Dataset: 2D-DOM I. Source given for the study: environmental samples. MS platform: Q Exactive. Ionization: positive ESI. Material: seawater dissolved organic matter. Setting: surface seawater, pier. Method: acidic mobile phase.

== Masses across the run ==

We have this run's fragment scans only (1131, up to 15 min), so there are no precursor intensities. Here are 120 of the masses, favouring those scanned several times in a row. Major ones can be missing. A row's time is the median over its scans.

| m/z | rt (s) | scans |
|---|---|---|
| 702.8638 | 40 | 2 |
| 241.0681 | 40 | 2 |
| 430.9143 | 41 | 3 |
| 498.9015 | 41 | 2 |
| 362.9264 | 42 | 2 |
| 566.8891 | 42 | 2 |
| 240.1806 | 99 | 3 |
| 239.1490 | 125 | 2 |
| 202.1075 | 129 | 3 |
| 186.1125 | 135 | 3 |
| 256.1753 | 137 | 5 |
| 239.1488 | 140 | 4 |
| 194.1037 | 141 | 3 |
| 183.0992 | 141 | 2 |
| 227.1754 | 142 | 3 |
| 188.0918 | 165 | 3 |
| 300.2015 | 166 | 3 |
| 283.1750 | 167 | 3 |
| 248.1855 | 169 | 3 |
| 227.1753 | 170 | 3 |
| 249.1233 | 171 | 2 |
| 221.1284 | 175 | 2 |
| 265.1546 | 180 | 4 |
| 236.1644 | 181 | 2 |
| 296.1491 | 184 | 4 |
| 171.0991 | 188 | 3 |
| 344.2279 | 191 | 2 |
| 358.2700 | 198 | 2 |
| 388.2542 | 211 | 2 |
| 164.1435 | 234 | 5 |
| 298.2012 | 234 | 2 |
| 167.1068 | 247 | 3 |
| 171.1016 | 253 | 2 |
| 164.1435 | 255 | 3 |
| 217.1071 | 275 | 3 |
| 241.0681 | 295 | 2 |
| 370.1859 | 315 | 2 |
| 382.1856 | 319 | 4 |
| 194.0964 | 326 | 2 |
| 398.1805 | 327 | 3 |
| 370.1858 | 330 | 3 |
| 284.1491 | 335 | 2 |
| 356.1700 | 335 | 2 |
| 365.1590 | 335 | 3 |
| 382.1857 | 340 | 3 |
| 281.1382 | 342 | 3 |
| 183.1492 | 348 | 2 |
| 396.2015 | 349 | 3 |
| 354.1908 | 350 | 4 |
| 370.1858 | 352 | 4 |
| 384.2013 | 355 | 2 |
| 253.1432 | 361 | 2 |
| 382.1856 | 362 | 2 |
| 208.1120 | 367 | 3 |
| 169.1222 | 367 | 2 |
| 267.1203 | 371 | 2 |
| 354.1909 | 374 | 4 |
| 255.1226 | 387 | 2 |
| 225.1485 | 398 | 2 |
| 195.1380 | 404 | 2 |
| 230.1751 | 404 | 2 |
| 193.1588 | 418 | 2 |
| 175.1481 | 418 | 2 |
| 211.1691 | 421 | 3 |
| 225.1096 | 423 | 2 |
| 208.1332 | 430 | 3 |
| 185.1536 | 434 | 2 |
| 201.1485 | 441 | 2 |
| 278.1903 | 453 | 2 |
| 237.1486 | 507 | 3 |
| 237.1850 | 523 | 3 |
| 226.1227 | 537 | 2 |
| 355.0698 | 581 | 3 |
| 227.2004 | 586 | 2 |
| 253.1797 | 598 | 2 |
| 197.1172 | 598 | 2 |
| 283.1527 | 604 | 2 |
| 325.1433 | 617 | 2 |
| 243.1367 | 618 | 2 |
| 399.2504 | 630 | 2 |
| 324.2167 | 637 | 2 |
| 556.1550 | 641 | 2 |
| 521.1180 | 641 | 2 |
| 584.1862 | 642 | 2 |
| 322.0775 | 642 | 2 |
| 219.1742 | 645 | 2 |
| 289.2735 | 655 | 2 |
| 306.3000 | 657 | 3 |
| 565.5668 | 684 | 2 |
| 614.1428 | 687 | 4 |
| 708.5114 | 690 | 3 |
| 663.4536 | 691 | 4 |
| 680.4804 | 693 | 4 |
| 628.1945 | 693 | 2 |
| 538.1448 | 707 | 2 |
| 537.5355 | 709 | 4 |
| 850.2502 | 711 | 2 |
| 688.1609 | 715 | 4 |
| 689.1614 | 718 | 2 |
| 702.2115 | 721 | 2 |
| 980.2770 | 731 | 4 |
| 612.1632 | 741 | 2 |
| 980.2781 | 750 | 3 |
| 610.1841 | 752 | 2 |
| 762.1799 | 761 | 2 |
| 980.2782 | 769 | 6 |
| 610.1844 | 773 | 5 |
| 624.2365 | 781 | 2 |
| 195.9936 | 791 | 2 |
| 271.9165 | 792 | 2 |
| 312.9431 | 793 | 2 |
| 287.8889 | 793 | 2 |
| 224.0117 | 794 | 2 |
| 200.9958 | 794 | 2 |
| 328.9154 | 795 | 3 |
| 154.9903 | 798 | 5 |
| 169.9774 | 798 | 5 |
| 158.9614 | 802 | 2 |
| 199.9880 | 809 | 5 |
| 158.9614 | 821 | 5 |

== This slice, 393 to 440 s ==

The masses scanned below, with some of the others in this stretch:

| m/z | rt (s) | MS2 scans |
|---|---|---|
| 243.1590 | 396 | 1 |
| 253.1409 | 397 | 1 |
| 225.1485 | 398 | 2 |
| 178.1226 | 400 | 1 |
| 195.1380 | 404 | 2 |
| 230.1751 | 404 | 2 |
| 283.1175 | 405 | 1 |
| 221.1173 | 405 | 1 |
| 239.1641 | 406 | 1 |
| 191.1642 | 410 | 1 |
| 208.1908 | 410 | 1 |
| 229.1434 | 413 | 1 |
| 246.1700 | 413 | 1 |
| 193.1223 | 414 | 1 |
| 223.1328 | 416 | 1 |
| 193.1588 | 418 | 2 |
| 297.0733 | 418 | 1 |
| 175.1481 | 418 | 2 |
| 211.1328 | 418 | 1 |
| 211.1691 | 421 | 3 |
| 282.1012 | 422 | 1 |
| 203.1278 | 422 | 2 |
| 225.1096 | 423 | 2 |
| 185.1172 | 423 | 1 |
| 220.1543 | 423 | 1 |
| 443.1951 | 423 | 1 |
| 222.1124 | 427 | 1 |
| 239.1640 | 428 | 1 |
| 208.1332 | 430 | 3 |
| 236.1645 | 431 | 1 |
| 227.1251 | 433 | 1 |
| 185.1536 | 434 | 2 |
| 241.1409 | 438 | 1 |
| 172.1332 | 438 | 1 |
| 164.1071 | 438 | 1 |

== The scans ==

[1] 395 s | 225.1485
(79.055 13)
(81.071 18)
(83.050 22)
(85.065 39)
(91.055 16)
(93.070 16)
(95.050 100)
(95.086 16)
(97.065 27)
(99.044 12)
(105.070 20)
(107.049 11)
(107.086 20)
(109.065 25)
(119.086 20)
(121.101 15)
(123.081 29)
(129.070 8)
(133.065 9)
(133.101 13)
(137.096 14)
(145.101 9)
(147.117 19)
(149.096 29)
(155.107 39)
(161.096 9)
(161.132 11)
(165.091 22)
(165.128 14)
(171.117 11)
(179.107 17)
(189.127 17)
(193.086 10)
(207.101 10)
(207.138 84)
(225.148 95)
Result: The ion is C13H21O3+. (p = 1.00).
Annotated peaks: 225.148 = C13H21O3+ (precursor) | 207.138 = C13H19O2+ (loss of H2O) | 189.127 = C13H17O+ (loss of 2 H2O) | 179.107 = C11H15O2+ (loss of C2H6O) | 171.117 = C13H15+ (loss of 3 H2O) | 165.128 = C11H17O+ (loss of C2H4O2) | 165.091 = C10H13O2+ (loss of C3H8O) | 161.132 = C12H17+ (loss of CH2O2 + H2O) | 161.096 = C11H13O+ | 155.107 = C9H15O2+ (loss of C4H6O) | 149.096 = C10H13O+ (loss of C3H8O2) | 147.117 = C11H15+ (loss of C2H6O3) | 145.101 = C11H13+ | 137.096 = C9H13O+ (loss of C4H8O2) | 133.101 = C10H13+ (loss of C3H8O3) | 129.070 = C10H9+ | 123.081 = C8H11O+ | 121.101 = C9H13+ | 119.086 = C9H11+ | 109.065 = C7H9O+ | 107.086 = C8H11+ | 107.049 = C7H7O+ | 105.070 = C8H9+ | 99.044 = C5H7O2+ | 97.065 = C6H9O+ | 95.086 = C7H11+ | 95.050 = C6H7O+ | 93.070 = C7H9+ | 91.055 = C7H7+ | 85.065 = C5H9O+ | 83.050 = C5H7O+ | 81.071 = C6H9+ | 79.055 = C6H7+

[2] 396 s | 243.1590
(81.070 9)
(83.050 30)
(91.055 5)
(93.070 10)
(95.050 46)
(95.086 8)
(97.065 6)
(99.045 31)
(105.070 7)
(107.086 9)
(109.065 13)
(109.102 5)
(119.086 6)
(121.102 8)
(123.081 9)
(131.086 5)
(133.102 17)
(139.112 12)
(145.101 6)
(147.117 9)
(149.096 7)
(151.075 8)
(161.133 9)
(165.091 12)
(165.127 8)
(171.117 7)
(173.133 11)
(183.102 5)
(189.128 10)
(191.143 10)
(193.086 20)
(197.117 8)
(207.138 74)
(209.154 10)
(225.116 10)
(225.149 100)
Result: Ion C13H23O4+, likely [M+H]+ of C13H22O4; structure open. (p = 0.94).
Possible structures for C13H22O4 [M+H]+ (probability): CC(=O)CCC(=O)CCCCCCCC(=O)O (in silico), p=10% | not listed, p=90%
Annotated peaks: 225.149 = C13H21O3+ (loss of H2O) | 207.138 = C13H19O2+ (loss of 2 H2O) | 197.117 = C11H17O3+ (loss of C2H6O) | 189.128 = C13H17O+ (loss of 3 H2O) | 183.102 = C10H15O3+ (loss of C3H8O) | 171.117 = C13H15+ | 165.127 = C11H17O+ (loss of C2H6O3) | 165.091 = C10H13O2+ | 161.133 = C12H17+ | 149.096 = C10H13O+ | 147.117 = C11H15+ | 145.101 = C11H13+ | 139.112 = C9H15O+ | 133.102 = C10H13+ | 131.086 = C10H11+ | 123.081 = C8H11O+ | 121.102 = C9H13+ | 119.086 = C9H11+ | 109.102 = C8H13+ | 109.065 = C7H9O+ | 107.086 = C8H11+ | 105.070 = C8H9+ | 99.045 = C5H7O2+ | 97.065 = C6H9O+ | 95.086 = C7H11+ | 95.050 = C6H7O+ | 93.070 = C7H9+ | 91.055 = C7H7+ | 83.050 = C5H7O+ | 81.070 = C6H9+

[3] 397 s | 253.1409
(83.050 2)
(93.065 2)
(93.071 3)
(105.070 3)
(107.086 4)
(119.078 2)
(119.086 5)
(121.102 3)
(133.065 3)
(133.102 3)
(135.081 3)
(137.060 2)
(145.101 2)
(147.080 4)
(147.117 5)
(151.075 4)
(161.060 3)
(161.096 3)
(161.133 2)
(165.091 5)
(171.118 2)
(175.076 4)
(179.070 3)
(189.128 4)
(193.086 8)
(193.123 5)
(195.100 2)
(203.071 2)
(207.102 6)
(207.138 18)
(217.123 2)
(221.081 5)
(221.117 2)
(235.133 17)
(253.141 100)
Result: Best ion formula, uncertain: C12H22NaO4+. The call may need more than this one scan.

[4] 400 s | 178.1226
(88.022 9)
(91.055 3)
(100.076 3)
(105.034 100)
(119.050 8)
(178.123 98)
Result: The ion is C11H16NO+. (p = 1.00).
Annotated peaks: 178.123 = C11H16NO+ (precursor) | 119.050 = C8H7O+ (loss of C3H9N) | 105.034 = C7H5O+ (loss of C4H11N)

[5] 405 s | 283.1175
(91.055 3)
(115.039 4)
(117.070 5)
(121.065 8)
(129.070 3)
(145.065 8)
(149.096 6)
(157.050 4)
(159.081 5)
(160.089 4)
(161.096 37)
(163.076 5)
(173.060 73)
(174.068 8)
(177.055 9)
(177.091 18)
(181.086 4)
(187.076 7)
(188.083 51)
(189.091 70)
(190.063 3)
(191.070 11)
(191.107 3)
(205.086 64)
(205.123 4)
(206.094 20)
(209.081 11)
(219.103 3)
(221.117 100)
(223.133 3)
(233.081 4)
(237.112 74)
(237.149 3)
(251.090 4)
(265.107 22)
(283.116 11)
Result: Ion C14H19O6+, likely [M+H]+ of C14H18O6; structure open. (p = 0.76).
Possible structures for C14H18O6 [M+H]+ (probability): COC1=C(OC)C(=O)C(C(C)(C)CC(=O)O)=C(C)C1=O, p=7% | COc1cc(C2OC(=O)C(C)(O)C2C)cc(OC)c1O (in silico), p=4% | not listed, p=89%
Annotated peaks: 283.116 = C14H19O6+ (precursor) | 265.107 = C14H17O5+ (loss of H2O) | 237.112 = C13H17O4+ (loss of CH2O2) | 221.117 = C13H17O3+ (loss of CH2O3) | 209.081 = C11H13O4+ (loss of C3H6O2) | 206.094 = C12H14O3+• | 205.123 = C13H17O2+ (loss of CH2O4) | 205.086 = C12H13O3+ (loss of C2H6O3) | 191.070 = C11H11O3+ (loss of C3H8O3) | 189.091 = C12H13O2+ (loss of C2H6O4) | 188.083 = C12H12O2+• | 187.076 = C12H11O2+ | 177.091 = C11H13O2+ | 177.055 = C10H9O3+ | 173.060 = C11H9O2+ | 163.076 = C10H11O2+ | 161.096 = C11H13O+ | 159.081 = C11H11O+ | 149.096 = C10H13O+ | 145.065 = C10H9O+ | 121.065 = C8H9O+ | 117.070 = C9H9+ | 115.039 = C5H7O3+

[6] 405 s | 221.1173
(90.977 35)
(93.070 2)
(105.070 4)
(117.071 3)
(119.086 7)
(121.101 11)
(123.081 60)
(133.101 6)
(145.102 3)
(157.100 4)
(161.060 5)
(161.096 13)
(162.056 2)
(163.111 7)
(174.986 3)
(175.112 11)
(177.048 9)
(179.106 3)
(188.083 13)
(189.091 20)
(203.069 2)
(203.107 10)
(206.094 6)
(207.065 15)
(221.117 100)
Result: The ion is C13H17O3+. (p = 0.99).
Annotated peaks: 221.117 = C13H17O3+ (precursor) | 206.094 = C12H14O3+• | 203.107 = C13H15O2+ (loss of H2O) | 189.091 = C12H13O2+ (loss of CH4O) | 188.083 = C12H12O2+• | 179.106 = C11H15O2+ (loss of C2H2O) | 175.112 = C12H15O+ (loss of CH2O2) | 163.111 = C11H15O+ (loss of C2H2O2) | 161.096 = C11H13O+ (loss of C2H4O2) | 161.060 = C10H9O2+ (loss of C3H8O) | 145.102 = C11H13+ (loss of C2H4O3) | 133.101 = C10H13+ (loss of C3H4O3) | 123.081 = C8H11O+ (loss of C5H6O2) | 121.101 = C9H13+ | 119.086 = C9H11+ | 117.071 = C9H9+ | 105.070 = C8H9+

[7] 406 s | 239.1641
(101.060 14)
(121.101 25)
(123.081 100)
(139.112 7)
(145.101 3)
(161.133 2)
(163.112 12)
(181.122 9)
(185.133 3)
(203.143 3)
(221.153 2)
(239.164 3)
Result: The ion is C14H23O3+. (p = 0.97).
Annotated peaks: 239.164 = C14H23O3+ (precursor) | 181.122 = C11H17O2+ (loss of C3H6O) | 163.112 = C11H15O+ (loss of C3H8O2) | 139.112 = C9H15O+ | 123.081 = C8H11O+ | 121.101 = C9H13+ | 101.060 = C5H9O2+

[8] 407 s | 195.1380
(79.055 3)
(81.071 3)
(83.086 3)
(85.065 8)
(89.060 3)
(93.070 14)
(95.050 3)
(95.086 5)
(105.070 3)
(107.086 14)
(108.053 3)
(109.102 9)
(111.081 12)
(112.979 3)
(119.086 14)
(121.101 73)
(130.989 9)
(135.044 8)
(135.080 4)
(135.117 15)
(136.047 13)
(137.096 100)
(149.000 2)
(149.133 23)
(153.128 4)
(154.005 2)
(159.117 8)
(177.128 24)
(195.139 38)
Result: The ion is C12H19O2+. (p = 1.00).
Annotated peaks: 195.139 = C12H19O2+ (precursor) | 177.128 = C12H17O+ (loss of H2O) | 159.117 = C12H15+ (loss of 2 H2O) | 153.128 = C10H17O+ (loss of C2H2O) | 149.133 = C11H17+ (loss of CH2O2) | 137.096 = C9H13O+ (loss of C3H6O) | 135.117 = C10H15+ (loss of C2H4O2) | 121.101 = C9H13+ (loss of C3H6O2) | 119.086 = C9H11+ (loss of C3H8O2) | 111.081 = C7H11O+ (loss of C5H8O) | 109.102 = C8H13+ (loss of C4H6O2) | 107.086 = C8H11+ (loss of C4H8O2) | 95.086 = C7H11+ | 93.070 = C7H9+ | 85.065 = C5H9O+

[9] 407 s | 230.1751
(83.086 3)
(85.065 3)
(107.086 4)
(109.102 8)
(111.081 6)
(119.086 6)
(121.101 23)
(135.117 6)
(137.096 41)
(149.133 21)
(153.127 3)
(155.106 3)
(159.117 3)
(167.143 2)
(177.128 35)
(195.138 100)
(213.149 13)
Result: Ion C12H24NO3+, likely [M+NH4]+ of C12H20O3; structure open. (p = 0.97).
Annotated peaks: 213.149 = C12H21O3+ (loss of NH3) | 195.138 = C12H19O2+ (loss of H2O + NH3) | 177.128 = C12H17O+ (loss of 2 H2O + NH3) | 149.133 = C11H17+ | 137.096 = C9H13O+ | 135.117 = C10H15+ | 121.101 = C9H13+ | 119.086 = C9H11+ | 111.081 = C7H11O+ | 109.102 = C8H13+ | 107.086 = C8H11+

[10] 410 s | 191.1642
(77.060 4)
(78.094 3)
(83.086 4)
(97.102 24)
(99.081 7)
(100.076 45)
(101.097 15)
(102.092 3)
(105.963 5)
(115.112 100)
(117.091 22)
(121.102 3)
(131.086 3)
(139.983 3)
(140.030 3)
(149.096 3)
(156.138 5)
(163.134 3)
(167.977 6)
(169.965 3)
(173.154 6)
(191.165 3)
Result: Ion C10H23O3+, likely [M+H]+ of C10H22O3; structure open. (p = 0.95). Class: Organooxygen compounds.
Possible structures for C10H22O3 [M+H]+ (probability): 1-(1-butoxypropan-2-yloxy)propan-2-ol, CCCCOCC(C)OCC(C)O, p=22% | not listed, p=78%
Annotated peaks: 191.165 = C10H23O3+ (precursor) | 173.154 = C10H21O2+ (loss of H2O) | 117.091 = C6H13O2+ (loss of C4H10O) | 115.112 = C7H15O+ (loss of C3H8O2) | 101.097 = C6H13O+ (loss of C4H10O2) | 99.081 = C6H11O+ | 97.102 = C7H13+ | 77.060 = C3H9O2+

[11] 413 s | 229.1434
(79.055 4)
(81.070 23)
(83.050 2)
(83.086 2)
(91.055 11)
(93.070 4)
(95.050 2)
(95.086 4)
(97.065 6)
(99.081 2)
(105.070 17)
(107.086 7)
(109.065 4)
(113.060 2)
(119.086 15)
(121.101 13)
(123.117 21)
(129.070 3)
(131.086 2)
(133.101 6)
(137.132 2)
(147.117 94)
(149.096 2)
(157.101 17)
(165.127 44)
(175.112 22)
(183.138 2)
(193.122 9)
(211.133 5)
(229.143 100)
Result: [M+H]+ of C12H20O4. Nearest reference: FA 12:2;O2; the fit is partial.
Annotated peaks: 229.143 = C12H21O4+ (precursor) | 193.122 = C12H17O2+ (loss of 2 H2O) | 183.138 = C11H19O2+ (loss of CH2O2) | 175.112 = C12H15O+ (loss of 3 H2O) | 165.127 = C11H17O+ (loss of CH2O2 + H2O) | 157.101 = C12H13+ | 147.117 = C11H15+ | 137.132 = C10H17+ (loss of C2H4O4) | 133.101 = C10H13+ | 129.070 = C10H9+ | 123.117 = C9H15+ | 121.101 = C9H13+ | 119.086 = C9H11+ | 113.060 = C6H9O2+ | 109.065 = C7H9O+ | 107.086 = C8H11+ | 105.070 = C8H9+ | 99.081 = C6H11O+ | 97.065 = C6H9O+ | 95.086 = C7H11+ | 95.050 = C6H7O+ | 93.070 = C7H9+ | 91.055 = C7H7+ | 83.086 = C6H11+ | 83.050 = C5H7O+ | 81.070 = C6H9+ | 79.055 = C6H7+

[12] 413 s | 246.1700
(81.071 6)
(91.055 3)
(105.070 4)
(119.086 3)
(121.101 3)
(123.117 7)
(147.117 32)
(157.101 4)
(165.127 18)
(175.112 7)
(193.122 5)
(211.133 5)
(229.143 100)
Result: Comes out with scan 11, and together they fit one molecule, C12H20O4, as [M+H]+ there and [M+NH4]+ here. The ion is then C12H24NO4+.
Annotated peaks: 229.143 = C12H21O4+ (loss of NH3) | 211.133 = C12H19O3+ (loss of H2O + NH3) | 193.122 = C12H17O2+ (loss of 2 H2O + NH3) | 175.112 = C12H15O+ | 165.127 = C11H17O+ | 157.101 = C12H13+ | 147.117 = C11H15+ | 123.117 = C9H15+ | 105.070 = C8H9+ | 81.071 = C6H9+

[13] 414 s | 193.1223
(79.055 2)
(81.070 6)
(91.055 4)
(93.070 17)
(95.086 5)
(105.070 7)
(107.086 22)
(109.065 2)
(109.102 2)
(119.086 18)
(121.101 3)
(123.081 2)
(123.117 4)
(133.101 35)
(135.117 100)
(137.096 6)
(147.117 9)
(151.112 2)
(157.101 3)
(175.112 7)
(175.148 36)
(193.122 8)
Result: Elutes with scan 11, and together they fit one molecule, C12H20O4, as [M+H]+ there and [M+H-2H2O]+ here. That would make the ion C12H17O2+.
Possible structures (probability): Jasmonic acid, CCC=CCC1C(=O)CCC1CC(=O)O as [M+H-H2O]+, p=8% | CC(C)=CC12C(=O)CC1CCC2C=O as [M+H]+, p=3% | not listed, p=89%
Annotated peaks: 193.122 = C12H17O2+ (precursor) | 175.112 = C12H15O+ (loss of H2O) | 147.117 = C11H15+ (loss of CH2O2) | 137.096 = C9H13O+ (loss of C3H4O) | 135.117 = C10H15+ (loss of C2H2O2) | 133.101 = C10H13+ (loss of C2H4O2) | 123.117 = C9H15+ (loss of C3H2O2) | 119.086 = C9H11+ (loss of C3H6O2) | 107.086 = C8H11+ (loss of C4H6O2) | 105.070 = C8H9+ (loss of C4H8O2) | 95.086 = C7H11+ (loss of C5H6O2) | 93.070 = C7H9+ | 91.055 = C7H7+ | 81.070 = C6H9+

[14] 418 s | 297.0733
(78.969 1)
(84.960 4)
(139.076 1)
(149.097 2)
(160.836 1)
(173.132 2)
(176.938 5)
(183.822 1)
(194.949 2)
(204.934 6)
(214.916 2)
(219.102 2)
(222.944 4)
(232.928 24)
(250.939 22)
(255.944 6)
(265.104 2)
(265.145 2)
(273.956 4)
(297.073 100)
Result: Likely inorganic or metal-containing ion. (p = 0.80)

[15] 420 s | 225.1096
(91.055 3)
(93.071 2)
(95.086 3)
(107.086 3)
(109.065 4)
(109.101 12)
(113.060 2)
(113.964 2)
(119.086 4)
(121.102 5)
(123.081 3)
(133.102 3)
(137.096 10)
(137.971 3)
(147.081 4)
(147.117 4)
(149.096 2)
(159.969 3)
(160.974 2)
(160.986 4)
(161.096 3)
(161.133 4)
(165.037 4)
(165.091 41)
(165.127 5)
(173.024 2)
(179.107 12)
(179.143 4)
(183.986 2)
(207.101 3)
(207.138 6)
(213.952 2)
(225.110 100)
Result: Ion C10H18NaO4+, likely [M+Na]+ of C10H18O4; structure open. (p = 0.71).
Annotated peaks: 225.110 = C10H18NaO4+ (precursor) | 165.091 = C10H13O2+ | 149.096 = C10H13O+ | 147.081 = C10H11O+ | 137.096 = C9H13O+ | 133.102 = C10H13+ | 123.081 = C8H11O+ | 121.102 = C9H13+ | 119.086 = C9H11+ | 113.060 = C6H9O2+ | 109.101 = C8H13+ | 109.065 = C7H9O+ | 107.086 = C8H11+ | 95.086 = C7H11+ | 93.071 = C7H9+ | 91.055 = C7H7+

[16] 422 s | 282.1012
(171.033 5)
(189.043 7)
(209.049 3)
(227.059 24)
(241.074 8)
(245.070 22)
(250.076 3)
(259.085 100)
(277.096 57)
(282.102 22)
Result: Likely metal adduct ion. (p = 0.72)

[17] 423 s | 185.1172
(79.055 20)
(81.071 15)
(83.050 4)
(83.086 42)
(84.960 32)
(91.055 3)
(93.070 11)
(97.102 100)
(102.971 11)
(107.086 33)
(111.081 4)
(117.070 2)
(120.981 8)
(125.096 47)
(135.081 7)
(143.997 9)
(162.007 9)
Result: [M+H-H2O]+ of C10H18O4; best candidate, uncertain: COC(=O)CCCCCCCC(=O)O. (p = 0.58).
Possible structures for C10H18O4 [M+H-H2O]+ (probability): COC(=O)CCCCCCCC(=O)O, p=58% | Sebacic acid, O=C(O)CCCCCCCCC(=O)O, p=6% | not listed, p=36%
Annotated peaks: 135.081 = C9H11O+ | 125.096 = C8H13O+ (loss of C2H4O2) | 107.086 = C8H11+ (loss of C2H6O3) | 97.102 = C7H13+ (loss of C3H4O3) | 93.070 = C7H9+ (loss of C3H8O3) | 83.086 = C6H11+ | 81.071 = C6H9+ | 79.055 = C6H7+

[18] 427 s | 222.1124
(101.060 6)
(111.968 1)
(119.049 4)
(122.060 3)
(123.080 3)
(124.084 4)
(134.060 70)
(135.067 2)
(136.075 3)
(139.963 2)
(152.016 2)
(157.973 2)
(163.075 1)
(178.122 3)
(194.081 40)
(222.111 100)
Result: Mass differences fit C2H4 to 194.081. Tentative formulas, best first: C12H16NO3+, score 0.85. Top candidate: [M+H]+ of C12H15NO3. If C12H16NO3+: fragments: 194.081 C10H12NO3+, 178.122 C11H16NO+, 134.060 C8H8NO+, 123.080 C8H11O+, 119.049 C8H7O+, 101.060 C5H9O2+. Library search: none.

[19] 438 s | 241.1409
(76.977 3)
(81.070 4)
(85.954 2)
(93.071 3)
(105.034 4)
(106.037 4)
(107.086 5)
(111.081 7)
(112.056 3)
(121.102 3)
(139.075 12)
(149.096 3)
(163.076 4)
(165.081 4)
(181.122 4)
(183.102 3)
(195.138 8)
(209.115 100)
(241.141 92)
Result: Best ion formula, uncertain: C11H22NaO4+. (p = 0.79).
Annotated peaks: 241.141 = C11H22NaO4+ (precursor) | 209.115 = C10H18NaO3+ (loss of CH4O) | 139.075 = C8H11O2+ | 111.081 = C7H11O+ | 107.086 = C8H11+

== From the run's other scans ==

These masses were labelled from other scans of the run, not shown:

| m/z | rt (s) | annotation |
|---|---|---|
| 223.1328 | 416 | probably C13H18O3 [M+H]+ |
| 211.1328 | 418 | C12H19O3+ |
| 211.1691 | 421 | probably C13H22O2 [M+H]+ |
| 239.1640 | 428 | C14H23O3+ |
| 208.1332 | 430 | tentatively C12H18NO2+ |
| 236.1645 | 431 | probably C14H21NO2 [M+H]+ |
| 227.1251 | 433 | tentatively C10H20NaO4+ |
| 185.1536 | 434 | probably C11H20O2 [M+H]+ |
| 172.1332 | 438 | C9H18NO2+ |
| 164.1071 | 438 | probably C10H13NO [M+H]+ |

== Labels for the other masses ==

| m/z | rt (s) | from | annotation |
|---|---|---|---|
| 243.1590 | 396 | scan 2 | probably C13H22O4 [M+H]+ |
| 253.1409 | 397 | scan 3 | tentatively C12H22NaO4+ |
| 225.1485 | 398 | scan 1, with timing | probably [M+H-H2O]+ of the molecule that gives 243.1590 (C13H22O4) |
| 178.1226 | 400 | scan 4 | C11H16NO+ |
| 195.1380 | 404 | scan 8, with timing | probably [M+H-H2O]+ of the molecule that gives 230.1751 (C12H20O3) |
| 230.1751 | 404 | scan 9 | probably C12H20O3 [M+NH4]+ |
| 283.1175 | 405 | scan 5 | probably C14H18O6 [M+H]+ |
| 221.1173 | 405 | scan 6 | C13H17O3+ |
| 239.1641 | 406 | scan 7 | C14H23O3+ |
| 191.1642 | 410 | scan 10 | probably C10H22O3 [M+H]+ |
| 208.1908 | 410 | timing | probably [M+NH4]+ of the molecule that gives 191.1642 (C10H22O3) |
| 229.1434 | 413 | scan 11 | tentatively FA 12:2;O2 or an isomer, C12H20O4 [M+H]+ |
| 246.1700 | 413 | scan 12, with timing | probably [M+NH4]+ of the molecule that gives 229.1434 (tentatively FA 12:2;O2 or an isomer) |
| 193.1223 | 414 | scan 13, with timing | probably [M+H-2H2O]+ of the molecule that gives 229.1434 (tentatively FA 12:2;O2 or an isomer) |
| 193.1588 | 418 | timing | probably [M+H-H2O]+ of the molecule that gives 211.1691 (C13H22O2) |
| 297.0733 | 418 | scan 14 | probably an inorganic or metal-containing ion |
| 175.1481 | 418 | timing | probably [M+H-2H2O]+ of the molecule that gives 211.1691 (C13H22O2) |
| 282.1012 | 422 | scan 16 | probably a metal adduct ion |
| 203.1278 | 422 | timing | probably [M+H]+ of the molecule that gives 225.1096 (C10H18O4) |
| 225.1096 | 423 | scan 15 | probably C10H18O4 [M+Na]+ |
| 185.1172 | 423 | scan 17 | tentatively COC(=O)CCCCCCCC(=O)O, C10H18O4 [M+H-H2O]+ |
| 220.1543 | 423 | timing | probably [M+NH4]+ of the molecule that gives 185.1172 (tentatively COC(=O)CCCCCCCC(=O)O) |
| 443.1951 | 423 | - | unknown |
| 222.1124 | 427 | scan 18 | unknown |
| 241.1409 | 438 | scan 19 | tentatively C11H22NaO4+ |

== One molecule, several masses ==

- At 396 s, 2 masses probably come from one molecule, C13H22O4: 243.1590 [M+H]+ and 225.1485 [M+H-H2O]+.
- At 404 s, 2 masses probably come from one molecule, C12H20O3: 230.1751 [M+NH4]+ and 195.1380 [M+H-H2O]+.
- At 410 s, 2 masses probably come from one molecule, C10H22O3: 191.1642 [M+H]+ and 208.1908 [M+NH4]+.
- At 413 s, 3 masses probably come from one molecule, tentatively FA 12:2;O2 or an isomer (C12H20O4): 229.1434 [M+H]+, 246.1700 [M+NH4]+ and 193.1223 [M+H-2H2O]+.
- At 421 s, 3 masses probably come from one molecule, C13H22O2: 211.1691 [M+H]+, 193.1588 [M+H-H2O]+ and 175.1481 [M+H-2H2O]+.
- At 423 s, 2 masses probably come from one molecule, C10H18O4: 225.1096 [M+Na]+ and 203.1278 [M+H]+.
- At 423 s, 2 masses probably come from one molecule, tentatively COC(=O)CCCCCCCC(=O)O (C10H18O4): 185.1172 [M+H-H2O]+ and 220.1543 [M+NH4]+.